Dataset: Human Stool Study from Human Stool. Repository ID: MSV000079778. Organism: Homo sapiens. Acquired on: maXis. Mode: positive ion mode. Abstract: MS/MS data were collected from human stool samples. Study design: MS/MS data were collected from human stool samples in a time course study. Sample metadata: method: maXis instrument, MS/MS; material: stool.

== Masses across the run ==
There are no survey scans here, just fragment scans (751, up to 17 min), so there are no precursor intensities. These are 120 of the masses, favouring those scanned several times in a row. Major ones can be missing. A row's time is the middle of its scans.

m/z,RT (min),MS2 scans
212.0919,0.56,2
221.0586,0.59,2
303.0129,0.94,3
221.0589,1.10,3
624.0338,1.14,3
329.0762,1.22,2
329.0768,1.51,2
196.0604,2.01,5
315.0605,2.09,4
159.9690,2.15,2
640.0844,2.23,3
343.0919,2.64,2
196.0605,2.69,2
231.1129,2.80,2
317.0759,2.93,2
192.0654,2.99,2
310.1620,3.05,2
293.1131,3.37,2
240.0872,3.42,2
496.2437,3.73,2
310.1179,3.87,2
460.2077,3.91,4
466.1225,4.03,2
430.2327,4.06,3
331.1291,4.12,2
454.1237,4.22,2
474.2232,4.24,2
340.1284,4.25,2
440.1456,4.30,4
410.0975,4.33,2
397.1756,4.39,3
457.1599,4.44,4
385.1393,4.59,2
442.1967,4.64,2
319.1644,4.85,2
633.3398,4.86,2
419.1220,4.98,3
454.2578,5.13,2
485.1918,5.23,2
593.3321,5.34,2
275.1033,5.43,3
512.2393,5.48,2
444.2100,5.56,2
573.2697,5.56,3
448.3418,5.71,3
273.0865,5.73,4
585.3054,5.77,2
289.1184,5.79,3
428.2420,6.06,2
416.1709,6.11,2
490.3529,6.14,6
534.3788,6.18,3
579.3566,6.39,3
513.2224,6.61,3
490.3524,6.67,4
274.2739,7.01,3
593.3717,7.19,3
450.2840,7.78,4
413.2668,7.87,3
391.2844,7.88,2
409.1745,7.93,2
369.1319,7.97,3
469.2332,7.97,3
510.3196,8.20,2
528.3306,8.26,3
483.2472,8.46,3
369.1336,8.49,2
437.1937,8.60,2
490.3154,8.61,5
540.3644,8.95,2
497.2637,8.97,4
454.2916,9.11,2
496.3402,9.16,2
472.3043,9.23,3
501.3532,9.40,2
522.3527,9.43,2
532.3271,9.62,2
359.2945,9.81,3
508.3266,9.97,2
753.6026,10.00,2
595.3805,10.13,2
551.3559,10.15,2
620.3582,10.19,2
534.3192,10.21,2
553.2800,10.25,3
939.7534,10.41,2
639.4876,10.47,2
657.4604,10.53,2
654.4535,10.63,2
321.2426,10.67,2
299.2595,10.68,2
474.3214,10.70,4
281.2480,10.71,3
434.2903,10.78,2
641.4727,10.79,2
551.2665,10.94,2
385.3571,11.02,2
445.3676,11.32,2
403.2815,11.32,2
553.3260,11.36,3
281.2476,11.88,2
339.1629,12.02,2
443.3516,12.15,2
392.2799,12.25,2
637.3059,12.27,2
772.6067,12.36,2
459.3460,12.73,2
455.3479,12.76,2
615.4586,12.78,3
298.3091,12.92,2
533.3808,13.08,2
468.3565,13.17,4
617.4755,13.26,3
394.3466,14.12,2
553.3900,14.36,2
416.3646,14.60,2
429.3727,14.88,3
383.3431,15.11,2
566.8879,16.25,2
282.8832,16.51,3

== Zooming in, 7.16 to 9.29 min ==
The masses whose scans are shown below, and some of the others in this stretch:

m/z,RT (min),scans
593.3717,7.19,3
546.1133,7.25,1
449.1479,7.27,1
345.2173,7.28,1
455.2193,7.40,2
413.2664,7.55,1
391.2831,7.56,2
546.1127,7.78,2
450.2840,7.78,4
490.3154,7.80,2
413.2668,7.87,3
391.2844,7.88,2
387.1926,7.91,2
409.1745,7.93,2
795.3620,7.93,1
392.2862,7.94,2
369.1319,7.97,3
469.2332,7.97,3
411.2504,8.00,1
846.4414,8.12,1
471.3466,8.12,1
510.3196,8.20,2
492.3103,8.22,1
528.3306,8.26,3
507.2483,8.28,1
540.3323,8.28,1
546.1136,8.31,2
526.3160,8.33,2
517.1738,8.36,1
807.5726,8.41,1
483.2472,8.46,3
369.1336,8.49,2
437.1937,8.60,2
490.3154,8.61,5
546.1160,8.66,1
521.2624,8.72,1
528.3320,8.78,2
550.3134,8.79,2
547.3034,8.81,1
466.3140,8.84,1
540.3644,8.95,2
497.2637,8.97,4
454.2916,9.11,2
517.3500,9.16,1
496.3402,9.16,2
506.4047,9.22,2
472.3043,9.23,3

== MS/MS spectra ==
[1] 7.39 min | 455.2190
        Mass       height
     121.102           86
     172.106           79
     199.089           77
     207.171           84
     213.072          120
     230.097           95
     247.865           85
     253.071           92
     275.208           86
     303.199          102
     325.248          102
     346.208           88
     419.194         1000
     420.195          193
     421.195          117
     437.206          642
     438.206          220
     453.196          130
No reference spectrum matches. Formula: undetermined. Mass differences fit H2O to 437.206. Low-mass fragments fit 121.102 C9H13+.

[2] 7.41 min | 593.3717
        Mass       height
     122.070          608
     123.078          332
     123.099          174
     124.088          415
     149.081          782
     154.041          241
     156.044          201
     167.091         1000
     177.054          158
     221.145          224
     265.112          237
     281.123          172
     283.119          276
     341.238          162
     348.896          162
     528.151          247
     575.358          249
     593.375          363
Ion C32H46FN8O2+; neutral C32H45FN8O2, RDBE 14; structure open.
Peak assignments: 593.375 = C32H46FN8O2+ precursor; 575.358 = C32H44FN8O+; 283.119 = C15H15N4O2+; 149.081 = C7H9N4+; 122.070 = C6H8N3+

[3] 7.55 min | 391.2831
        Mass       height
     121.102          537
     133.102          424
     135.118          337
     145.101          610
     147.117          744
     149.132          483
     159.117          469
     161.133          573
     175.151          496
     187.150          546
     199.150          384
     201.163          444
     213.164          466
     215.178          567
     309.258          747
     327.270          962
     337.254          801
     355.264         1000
Level 2: 12-Ketolithocholic acid | C24H38O4 | [M+H]+ | CC(CCC(=O)O)C1CCC2C3CCC4CC(O)CCC4(C)C3CC(=O)C12C. Belongs to Lipids and lipid-like molecules > Steroids and steroid derivatives.
Peak assignments: 355.264 = C24H35O2+; 337.254 = C24H33O+; 327.270 = C23H35O+; 309.258 = C23H33+; 215.178 = C16H23+; 213.164 = C16H21+; 201.163 = C15H21+; 199.150 = C15H19+; 187.150 = C14H19+; 161.133 = C12H17+; 159.117 = C12H15+; 149.132 = C11H17+; 147.117 = C11H15+; 145.101 = C11H13+; 135.118 = C10H15+; 133.102 = C10H13+; 121.102 = C9H13+

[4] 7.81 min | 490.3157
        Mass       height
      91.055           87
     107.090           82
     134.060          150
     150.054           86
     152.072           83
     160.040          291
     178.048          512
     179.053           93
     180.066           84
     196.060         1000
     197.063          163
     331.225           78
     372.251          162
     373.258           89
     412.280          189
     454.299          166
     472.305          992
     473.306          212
The ion is best explained as C28H44NO6+.
Peak assignments: 472.305 = C28H42NO5+; 454.299 = C28H40NO4+; 373.258 = C20H37O6+; 331.225 = C21H31O3+; 196.060 = C9H10NO4+; 180.066 = C9H10NO3+; 178.048 = C9H8NO3+; 160.040 = C9H6NO2+; 152.072 = C8H10NO2+; 150.054 = C8H8NO2+; 134.060 = C8H8NO+; 91.055 = C7H7+

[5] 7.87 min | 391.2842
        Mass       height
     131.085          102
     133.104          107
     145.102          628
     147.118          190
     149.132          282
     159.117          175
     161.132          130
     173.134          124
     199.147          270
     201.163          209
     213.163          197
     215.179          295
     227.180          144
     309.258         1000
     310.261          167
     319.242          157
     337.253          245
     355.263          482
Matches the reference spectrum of 12-Ketolithocholic acid. Formula C24H38O4, ion [M+H]+, structure C(CC(C)C1CCC2C3CCC4CC(O)CCC4(C)C3CC(=O)C12C)C(=O)O. Compound class: Lipids and lipid-like molecules > Steroids and steroid derivatives.
Peak assignments: 355.263 = C24H35O2+; 337.253 = C24H33O+; 319.242 = C24H31+; 309.258 = C23H33+; 227.180 = C17H23+; 215.179 = C16H23+; 213.163 = C16H21+; 201.163 = C15H21+; 199.147 = C15H19+; 173.134 = C13H17+; 161.132 = C12H17+; 159.117 = C12H15+; 149.132 = C11H17+; 147.118 = C11H15+; 145.102 = C11H13+; 131.085 = C10H11+

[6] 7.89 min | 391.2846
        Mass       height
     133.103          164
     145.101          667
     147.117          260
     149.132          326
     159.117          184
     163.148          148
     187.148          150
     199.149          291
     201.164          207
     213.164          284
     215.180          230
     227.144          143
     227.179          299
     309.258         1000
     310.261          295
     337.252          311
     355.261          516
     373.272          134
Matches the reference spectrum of 12-Ketolithocholic acid. Formula C24H38O4, ion [M+H]+, structure CC(CCC(=O)O)C1CCC2C3CCC4CC(O)CCC4(C)C3CC(=O)C12C. (Steroids and steroid derivatives).
Peak assignments: 373.272 = C24H37O3+; 355.261 = C24H35O2+; 337.252 = C24H33O+; 309.258 = C23H33+; 227.179 = C17H23+; 215.180 = C16H23+; 213.164 = C16H21+; 201.164 = C15H21+; 199.149 = C15H19+; 187.148 = C14H19+; 163.148 = C12H19+; 159.117 = C12H15+; 149.132 = C11H17+; 147.117 = C11H15+; 145.101 = C11H13+; 133.103 = C10H13+

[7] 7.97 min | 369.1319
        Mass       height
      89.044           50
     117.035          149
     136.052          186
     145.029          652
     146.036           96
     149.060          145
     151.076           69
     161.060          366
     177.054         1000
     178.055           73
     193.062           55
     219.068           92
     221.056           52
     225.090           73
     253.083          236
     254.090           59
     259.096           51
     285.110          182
Formula C21H20O6, ion [M+H]+. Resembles curcumin (COc1cc(C=CC(=O)CC(=O)C=Cc2ccc(O)c(OC)c2)ccc1O) but not peak for peak; possibly an isomer. Ambiguous: COc1cc(C=CC(=O)C=C(O)C=Cc2ccc(O)c(OC)c2)ccc1O fits too. Belongs to Phenylpropanoids and polyketides > Diarylheptanoids.
Peak assignments: 285.110 = C17H17O4+; 259.096 = C15H15O4+; 225.090 = C15H13O2+; 219.068 = C12H11O4+; 177.054 = C10H9O3+; 161.060 = C10H9O2+; 151.076 = C9H11O2+; 149.060 = C9H9O2+; 145.029 = C9H5O2+; 117.035 = C8H5O+

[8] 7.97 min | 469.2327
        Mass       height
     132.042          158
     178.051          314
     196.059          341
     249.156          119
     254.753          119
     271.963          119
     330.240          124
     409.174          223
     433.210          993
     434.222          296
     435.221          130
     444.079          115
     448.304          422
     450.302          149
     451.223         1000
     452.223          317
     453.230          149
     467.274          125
Tentative composition C26H33N2O6+. Confidence 0.70.
Peak assignments: 451.223 = C26H31N2O5+; 433.210 = C26H29N2O4+; 409.174 = C23H25N2O5+; 196.059 = C9H10NO4+; 178.051 = C9H8NO3+

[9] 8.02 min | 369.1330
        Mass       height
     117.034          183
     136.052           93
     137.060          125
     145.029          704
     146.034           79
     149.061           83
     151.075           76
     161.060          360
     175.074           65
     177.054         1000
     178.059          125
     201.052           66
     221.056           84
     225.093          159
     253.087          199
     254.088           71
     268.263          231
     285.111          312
Formula C21H20O6, ion [M+H]+. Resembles curcumin (COc1cc(C=CC(=O)CC(=O)C=Cc2ccc(O)c(OC)c2)ccc1O) but not peak for peak; possibly an isomer. Alternative with the same formula: COc1cc(C=CC(=O)C=C(O)C=Cc2ccc(O)c(OC)c2)ccc1O. Class: Phenylpropanoids and polyketides > Diarylheptanoids.
Peak assignments: 285.111 = C17H17O4+; 253.087 = C16H13O3+; 225.093 = C15H13O2+; 177.054 = C10H9O3+; 175.074 = C11H11O2+; 161.060 = C10H9O2+; 151.075 = C9H11O2+; 149.061 = C9H9O2+; 145.029 = C9H5O2+; 137.060 = C8H9O2+; 117.034 = C8H5O+

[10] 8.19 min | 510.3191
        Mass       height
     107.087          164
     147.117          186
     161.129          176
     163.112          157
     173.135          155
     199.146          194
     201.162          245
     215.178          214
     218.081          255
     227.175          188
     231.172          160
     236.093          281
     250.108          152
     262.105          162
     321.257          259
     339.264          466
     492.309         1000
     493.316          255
Composition C31H44NO5+; not identified further. Confidence 0.92. Likely class: Steroids and steroid derivatives.
Peak assignments: 492.309 = C31H42NO4+; 321.257 = C24H33+; 262.105 = C14H16NO4+; 250.108 = C13H16NO4+; 236.093 = C12H14NO4+; 231.172 = C16H23O+; 218.081 = C12H12NO3+; 215.178 = C16H23+; 201.162 = C15H21+; 163.112 = C11H15O+; 147.117 = C11H15+; 107.087 = C8H11+

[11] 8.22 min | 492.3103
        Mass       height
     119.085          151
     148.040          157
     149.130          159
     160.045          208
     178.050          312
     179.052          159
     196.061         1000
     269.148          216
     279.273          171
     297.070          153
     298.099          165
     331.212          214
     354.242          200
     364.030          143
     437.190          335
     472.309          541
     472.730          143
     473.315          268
Tentative composition C31H42NO4+. Another ion of the same compound would help confirm this. Some main peaks are unassigned, so the spectrum may be mixed.

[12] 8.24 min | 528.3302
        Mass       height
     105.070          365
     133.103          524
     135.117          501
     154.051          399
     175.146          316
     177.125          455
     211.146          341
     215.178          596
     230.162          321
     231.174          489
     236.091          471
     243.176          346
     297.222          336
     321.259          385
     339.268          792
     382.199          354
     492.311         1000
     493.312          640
C31H46NO6+; most likely C31H45NO6 as [M+H]+. No structure assigned. Confidence 0.91. Likely class: Steroids and steroid derivatives.
Peak assignments: 492.311 = C31H42NO4+; 382.199 = C23H28NO4+; 339.268 = C24H35O+; 321.259 = C24H33+; 297.222 = C21H29O+; 243.176 = C17H23O+; 236.091 = C12H14NO4+; 231.174 = C16H23O+; 215.178 = C16H23+; 211.146 = C16H19+; 154.051 = C7H8NO3+; 135.117 = C10H15+; 133.103 = C10H13+; 105.070 = C8H9+
Ranked candidates for C31H45NO6 [M+H]+: CC(CCC(=O)Nc1ccc(O)c(C(=O)O)c1)C1CCC2C3CCC4CC(O)CCC4(C)C3CC(O)C12C (in silico): 0.18; CC(CCC(=O)Nc1ccc(O)c(C(=O)O)c1)C1CCC2C3C(O)CC4CC(O)CCC4(C)C3CCC12C: 0.06; something else: 0.76

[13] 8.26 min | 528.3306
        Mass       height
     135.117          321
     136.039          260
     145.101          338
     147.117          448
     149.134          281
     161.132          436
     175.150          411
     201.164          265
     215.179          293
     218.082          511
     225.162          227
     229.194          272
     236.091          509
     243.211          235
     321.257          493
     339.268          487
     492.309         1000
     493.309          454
C31H46NO6+; most likely C31H45NO6 as [M+H]+. No structure assigned. Confidence 0.93. Likely class: Steroids and steroid derivatives.
Peak assignments: 492.309 = C31H42NO4+; 339.268 = C24H35O+; 321.257 = C24H33+; 243.211 = C18H27+; 236.091 = C12H14NO4+; 229.194 = C17H25+; 225.162 = C17H21+; 218.082 = C12H12NO3+; 215.179 = C16H23+; 201.164 = C15H21+; 175.150 = C13H19+; 161.132 = C12H17+; 149.134 = C11H17+; 147.117 = C11H15+; 145.101 = C11H13+; 136.039 = C7H6NO2+; 135.117 = C10H15+
Ranked candidates for C31H45NO6 [M+H]+: CC(CCC(=O)Nc1ccc(O)c(C(=O)O)c1)C1CCC2C3CCC4CC(O)CCC4(C)C3CC(O)C12C (in silico): 0.18; CC(CCC(=O)Nc1ccc(O)c(C(=O)O)c1)C1CCC2C3C(O)CC4CC(O)CCC4(C)C3CCC12C: 0.06; something else: 0.76

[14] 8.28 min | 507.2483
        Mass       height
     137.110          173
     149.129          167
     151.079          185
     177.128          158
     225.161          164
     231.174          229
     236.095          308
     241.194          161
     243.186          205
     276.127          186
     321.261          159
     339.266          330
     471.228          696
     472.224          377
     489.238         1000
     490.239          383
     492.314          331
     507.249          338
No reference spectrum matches. Formula: undetermined. Mass differences fit H2O to 489.238, 2 H2O to 471.228.

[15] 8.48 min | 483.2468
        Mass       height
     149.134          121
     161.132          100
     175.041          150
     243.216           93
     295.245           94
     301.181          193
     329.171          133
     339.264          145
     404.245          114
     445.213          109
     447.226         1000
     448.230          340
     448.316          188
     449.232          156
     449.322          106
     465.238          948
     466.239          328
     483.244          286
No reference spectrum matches. Formula: undetermined. Mass differences fit H2O to 465.238, 2 H2O to 447.226. Low-mass fragments fit 149.134 C11H17+.

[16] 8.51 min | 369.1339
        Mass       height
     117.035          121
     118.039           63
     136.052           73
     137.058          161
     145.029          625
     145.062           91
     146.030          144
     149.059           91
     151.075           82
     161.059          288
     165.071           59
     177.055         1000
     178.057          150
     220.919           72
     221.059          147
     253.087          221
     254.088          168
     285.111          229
Level 3: C21H20O6 | [M+H]+ | curcumin or isomer | c1(O)ccc(C=CC(=O)CC(=O)C=Cc2ccc(O)c(OC)c2)cc1OC The isomer COc1cc(C=CC(=O)C=C(O)C=Cc2ccc(O)c(OC)c2)ccc1O fits about as well. (Phenylpropanoids and polyketides / Diarylheptanoids).
Peak assignments: 285.111 = C17H17O4+; 253.087 = C16H13O3+; 221.059 = C15H9O2+; 177.055 = C10H9O3+; 165.071 = C13H9+; 161.059 = C10H9O2+; 151.075 = C9H11O2+; 149.059 = C9H9O2+; 145.029 = C9H5O2+; 117.035 = C8H5O+

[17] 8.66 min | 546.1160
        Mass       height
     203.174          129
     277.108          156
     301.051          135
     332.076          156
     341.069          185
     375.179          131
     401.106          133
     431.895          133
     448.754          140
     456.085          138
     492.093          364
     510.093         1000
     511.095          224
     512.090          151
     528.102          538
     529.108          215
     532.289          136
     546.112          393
Tentative composition C27H20N3O10+. A better scan would help confirm this. Confidence 0.67.
Peak assignments: 546.112 = C27H20N3O10+ precursor; 528.102 = C27H18N3O9+; 510.093 = C27H16N3O8+; 492.093 = C25H18NO10+; 456.085 = C24H14N3O7+; 401.106 = C24H17O6+
Ranked candidates for C27H19N3O10 [M+H]+: O=C(O)c1cc(N=C2C=C(Nc3ccc(O)c(C(=O)O)c3)C(=Nc3ccc(O)c(C(=O)O)c3)C=C2O)ccc1O: 0.10; something else: 0.90

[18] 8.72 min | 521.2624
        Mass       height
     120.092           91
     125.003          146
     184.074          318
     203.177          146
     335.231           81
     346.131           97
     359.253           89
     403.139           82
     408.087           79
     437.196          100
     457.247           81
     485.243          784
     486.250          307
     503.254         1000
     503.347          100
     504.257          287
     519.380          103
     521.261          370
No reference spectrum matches. Candidate ion formulas, none certain: C30H37N2O6+, score 0.29. Mass differences fit H2O to 503.254, 2 H2O to 485.243.

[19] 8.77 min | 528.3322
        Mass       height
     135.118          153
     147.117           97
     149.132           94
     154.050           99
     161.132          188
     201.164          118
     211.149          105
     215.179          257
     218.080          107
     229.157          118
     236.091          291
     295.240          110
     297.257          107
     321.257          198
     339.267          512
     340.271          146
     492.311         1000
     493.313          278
C31H46NO6+; most likely C31H45NO6 as [M+H]+. No structure assigned. Confidence 0.97. Likely class: Steroids and steroid derivatives.
Peak assignments: 492.311 = C31H42NO4+; 339.267 = C24H35O+; 321.257 = C24H33+; 297.257 = C22H33+; 295.240 = C22H31+; 236.091 = C12H14NO4+; 229.157 = C16H21O+; 218.080 = C12H12NO3+; 215.179 = C16H23+; 211.149 = C16H19+; 201.164 = C15H21+; 161.132 = C12H17+; 154.050 = C7H8NO3+; 149.132 = C11H17+; 147.117 = C11H15+; 135.118 = C10H15+
Ranked candidates for C31H45NO6 [M+H]+: CC(CCC(=O)Nc1ccc(O)c(C(=O)O)c1)C1CCC2C3CCC4CC(O)CCC4(C)C3CC(O)C12C (in silico): 0.18; CC(CCC(=O)Nc1ccc(O)c(C(=O)O)c1)C1CCC2C3C(O)CC4CC(O)CCC4(C)C3CCC12C: 0.06; something else: 0.76

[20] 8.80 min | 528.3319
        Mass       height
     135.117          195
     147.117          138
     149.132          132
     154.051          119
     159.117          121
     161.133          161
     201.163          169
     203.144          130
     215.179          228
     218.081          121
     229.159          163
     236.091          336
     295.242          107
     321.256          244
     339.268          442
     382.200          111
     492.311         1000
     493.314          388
C31H46NO6+; most likely C31H45NO6 as [M+H]+. No structure assigned. Confidence 0.97. Likely class: Steroids and steroid derivatives.
Peak assignments: 492.311 = C31H42NO4+; 382.200 = C23H28NO4+; 339.268 = C24H35O+; 321.256 = C24H33+; 295.242 = C22H31+; 236.091 = C12H14NO4+; 229.159 = C16H21O+; 218.081 = C12H12NO3+; 215.179 = C16H23+; 203.144 = C14H19O+; 201.163 = C15H21+; 161.133 = C12H17+; 159.117 = C12H15+; 154.051 = C7H8NO3+; 149.132 = C11H17+; 147.117 = C11H15+; 135.117 = C10H15+
Ranked candidates for C31H45NO6 [M+H]+: CC(CCC(=O)Nc1ccc(O)c(C(=O)O)c1)C1CCC2C3CCC4CC(O)CCC4(C)C3CC(O)C12C (in silico): 0.18; CC(CCC(=O)Nc1ccc(O)c(C(=O)O)c1)C1CCC2C3C(O)CC4CC(O)CCC4(C)C3CCC12C: 0.06; something else: 0.76

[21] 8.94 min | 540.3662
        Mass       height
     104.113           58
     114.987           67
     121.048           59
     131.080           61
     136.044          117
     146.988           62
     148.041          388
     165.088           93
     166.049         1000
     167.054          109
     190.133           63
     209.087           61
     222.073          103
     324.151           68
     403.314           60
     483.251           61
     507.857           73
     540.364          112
Likely Phe-DCA, CC(CCC(=O)NC(Cc1ccccc1)C(=O)O)C1CCC2C3CCC4CC(O)CCC4(C)C3CC(O)C12C or a close isomer (C33H49NO5, [M+H]+). Confidence 0.75. Likely class: Steroids and steroid derivatives. A better scan would help confirm this.
Peak assignments: 540.364 = C33H50NO5+ precursor; 166.049 = C8H8NO3+; 148.041 = C8H6NO2+
Ranked candidates for C33H49NO5 [M+H]+: Phe-DCA, CC(CCC(=O)NC(Cc1ccccc1)C(=O)O)C1CCC2C3CCC4CC(O)CCC4(C)C3CC(O)C12C: 0.14; CC(CCC(=O)NC(Cc1ccccc1)C(=O)O)C1CCC2C3C(O)CC4CCCCC4(C)C3CC(O)C12C (in silico): 0.06; Phenylalanine conjugated chenodeoxycholic acid, CC(CCC(=O)NC(Cc1ccccc1)C(=O)O)C1CCC2C3C(O)CC4CC(O)CCC4(C)C3CCC12C: 0.04; something else: 0.76

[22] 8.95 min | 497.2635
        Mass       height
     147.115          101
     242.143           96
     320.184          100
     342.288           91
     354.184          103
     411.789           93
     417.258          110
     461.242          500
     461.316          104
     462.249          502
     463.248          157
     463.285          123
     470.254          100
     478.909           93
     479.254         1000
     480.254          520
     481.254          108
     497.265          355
C32H34FN2O2+ fits the precursor's mass; [M+H]+ of C32H33FN2O2. Structure not assigned.
Peak assignments: 497.265 = C32H34FN2O2+ precursor; 479.254 = C32H32FN2O+; 470.254 = C31H33FNO2+; 461.242 = C32H30FN2+; 320.184 = C22H23FN+; 147.115 = C6H15N2O2+

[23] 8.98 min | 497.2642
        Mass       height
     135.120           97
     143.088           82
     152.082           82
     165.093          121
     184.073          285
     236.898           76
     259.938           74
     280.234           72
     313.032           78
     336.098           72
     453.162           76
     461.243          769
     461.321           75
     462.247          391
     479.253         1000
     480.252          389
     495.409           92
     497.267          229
Tentative composition C28H37N2O6+. Confidence 0.59.
Peak assignments: 497.267 = C28H37N2O6+ precursor; 479.253 = C28H35N2O5+; 461.243 = C28H33N2O4+

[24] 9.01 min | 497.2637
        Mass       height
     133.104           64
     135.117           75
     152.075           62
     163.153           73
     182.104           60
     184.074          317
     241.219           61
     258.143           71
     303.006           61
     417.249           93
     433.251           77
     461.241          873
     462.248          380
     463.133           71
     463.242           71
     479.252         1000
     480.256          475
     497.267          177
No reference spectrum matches. Formula: undetermined. Mass differences fit H2O to 479.252, 2 H2O to 461.241.

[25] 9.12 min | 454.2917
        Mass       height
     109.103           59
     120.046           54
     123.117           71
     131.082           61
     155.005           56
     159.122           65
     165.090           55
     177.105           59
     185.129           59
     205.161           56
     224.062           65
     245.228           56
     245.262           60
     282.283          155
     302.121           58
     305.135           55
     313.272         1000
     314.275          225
Level 3: LPE 16:0 | C21H44NO7P | [M+H]+.
Peak assignments: 313.272 = C19H37O3+; 245.228 = C18H29+; 205.161 = C14H21O+; 165.090 = C10H13O2+; 123.117 = C9H15+; 120.046 = C7H6NO+; 109.103 = C8H13+

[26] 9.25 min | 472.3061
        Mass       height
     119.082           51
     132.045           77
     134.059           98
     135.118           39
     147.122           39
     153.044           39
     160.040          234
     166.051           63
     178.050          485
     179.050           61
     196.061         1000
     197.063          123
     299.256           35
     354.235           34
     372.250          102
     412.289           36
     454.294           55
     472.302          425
Tentative composition C28H42NO5+. Confidence 0.65.
Peak assignments: 472.302 = C28H42NO5+ precursor; 454.294 = C28H40NO4+; 372.250 = C23H34NO3+; 196.061 = C9H10NO4+; 178.050 = C9H8NO3+; 166.051 = C8H8NO3+; 160.040 = C9H6NO2+; 134.059 = C8H8NO+; 132.045 = C8H6NO+

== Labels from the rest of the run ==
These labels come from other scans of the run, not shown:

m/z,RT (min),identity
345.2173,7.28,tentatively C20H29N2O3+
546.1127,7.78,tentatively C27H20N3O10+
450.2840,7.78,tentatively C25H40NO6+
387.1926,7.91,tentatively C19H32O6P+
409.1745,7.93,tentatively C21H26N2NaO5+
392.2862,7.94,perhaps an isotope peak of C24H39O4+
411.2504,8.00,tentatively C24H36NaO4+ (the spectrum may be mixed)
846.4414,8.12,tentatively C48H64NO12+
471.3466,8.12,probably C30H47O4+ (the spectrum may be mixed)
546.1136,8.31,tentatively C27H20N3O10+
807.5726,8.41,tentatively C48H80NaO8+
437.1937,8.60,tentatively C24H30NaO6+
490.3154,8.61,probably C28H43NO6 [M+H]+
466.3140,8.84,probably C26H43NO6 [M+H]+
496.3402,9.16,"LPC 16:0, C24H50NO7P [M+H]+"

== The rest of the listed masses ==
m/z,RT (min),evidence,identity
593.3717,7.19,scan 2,C32H46FN8O2+
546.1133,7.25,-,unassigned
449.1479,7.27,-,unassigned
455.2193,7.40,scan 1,unassigned
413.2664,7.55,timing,probably [M+Na]+ of the molecule that gives 391.2831 (putatively 12-Ketolithocholic acid)
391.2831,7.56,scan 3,"putatively 12-Ketolithocholic acid, C24H38O4 [M+H]+"
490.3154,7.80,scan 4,C28H44NO6+
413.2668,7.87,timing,probably [M+Na]+ of the molecule that gives 391.2844 (putatively 12-Ketolithocholic acid)
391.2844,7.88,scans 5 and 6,"putatively 12-Ketolithocholic acid, C24H38O4 [M+H]+"
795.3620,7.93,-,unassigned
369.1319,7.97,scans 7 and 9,"tentatively curcumin or an isomer, C21H20O6 [M+H]+"
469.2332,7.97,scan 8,tentatively C26H33N2O6+
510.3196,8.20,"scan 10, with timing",probably [M+H-H2O]+ of the molecule that gives 528.3306 (C31H45NO6)
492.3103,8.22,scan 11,tentatively C31H42NO4+ (the spectrum may be mixed)
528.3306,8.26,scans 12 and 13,probably C31H45NO6 [M+H]+
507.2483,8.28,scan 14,unassigned
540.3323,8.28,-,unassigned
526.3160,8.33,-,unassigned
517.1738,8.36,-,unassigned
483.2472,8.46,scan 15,unassigned
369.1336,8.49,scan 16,"tentatively curcumin or an isomer, C21H20O6 [M+H]+"
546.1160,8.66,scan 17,tentatively C27H20N3O10+
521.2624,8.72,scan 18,unassigned
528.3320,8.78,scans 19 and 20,probably C31H45NO6 [M+H]+
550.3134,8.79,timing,probably [M+Na]+ of the molecule that gives 528.3320 (C31H45NO6)
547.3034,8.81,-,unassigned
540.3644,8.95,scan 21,"likely Phe-DCA or an isomer, C33H49NO5 [M+H]+"
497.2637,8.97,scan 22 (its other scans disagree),probably C32H33FN2O2 [M+H]+
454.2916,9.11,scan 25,"LPE 16:0, C21H44NO7P [M+H]+"
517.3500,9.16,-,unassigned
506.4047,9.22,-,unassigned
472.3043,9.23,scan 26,tentatively C28H42NO5+

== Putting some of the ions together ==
- At 7.56 min, 2 masses probably come from one molecule, putatively 12-Ketolithocholic acid (C24H38O4): 391.2831 [M+H]+ and 413.2664 [M+Na]+.
- At 7.88 min, 2 masses probably come from one molecule, putatively 12-Ketolithocholic acid (C24H38O4): 391.2844 [M+H]+ and 413.2668 [M+Na]+.
- At 8.26 min, 2 masses probably come from one molecule, C31H45NO6: 528.3306 [M+H]+ and 510.3196 [M+H-H2O]+.
- At 8.78 min, 2 masses probably come from one molecule, C31H45NO6: 528.3320 [M+H]+ and 550.3134 [M+Na]+.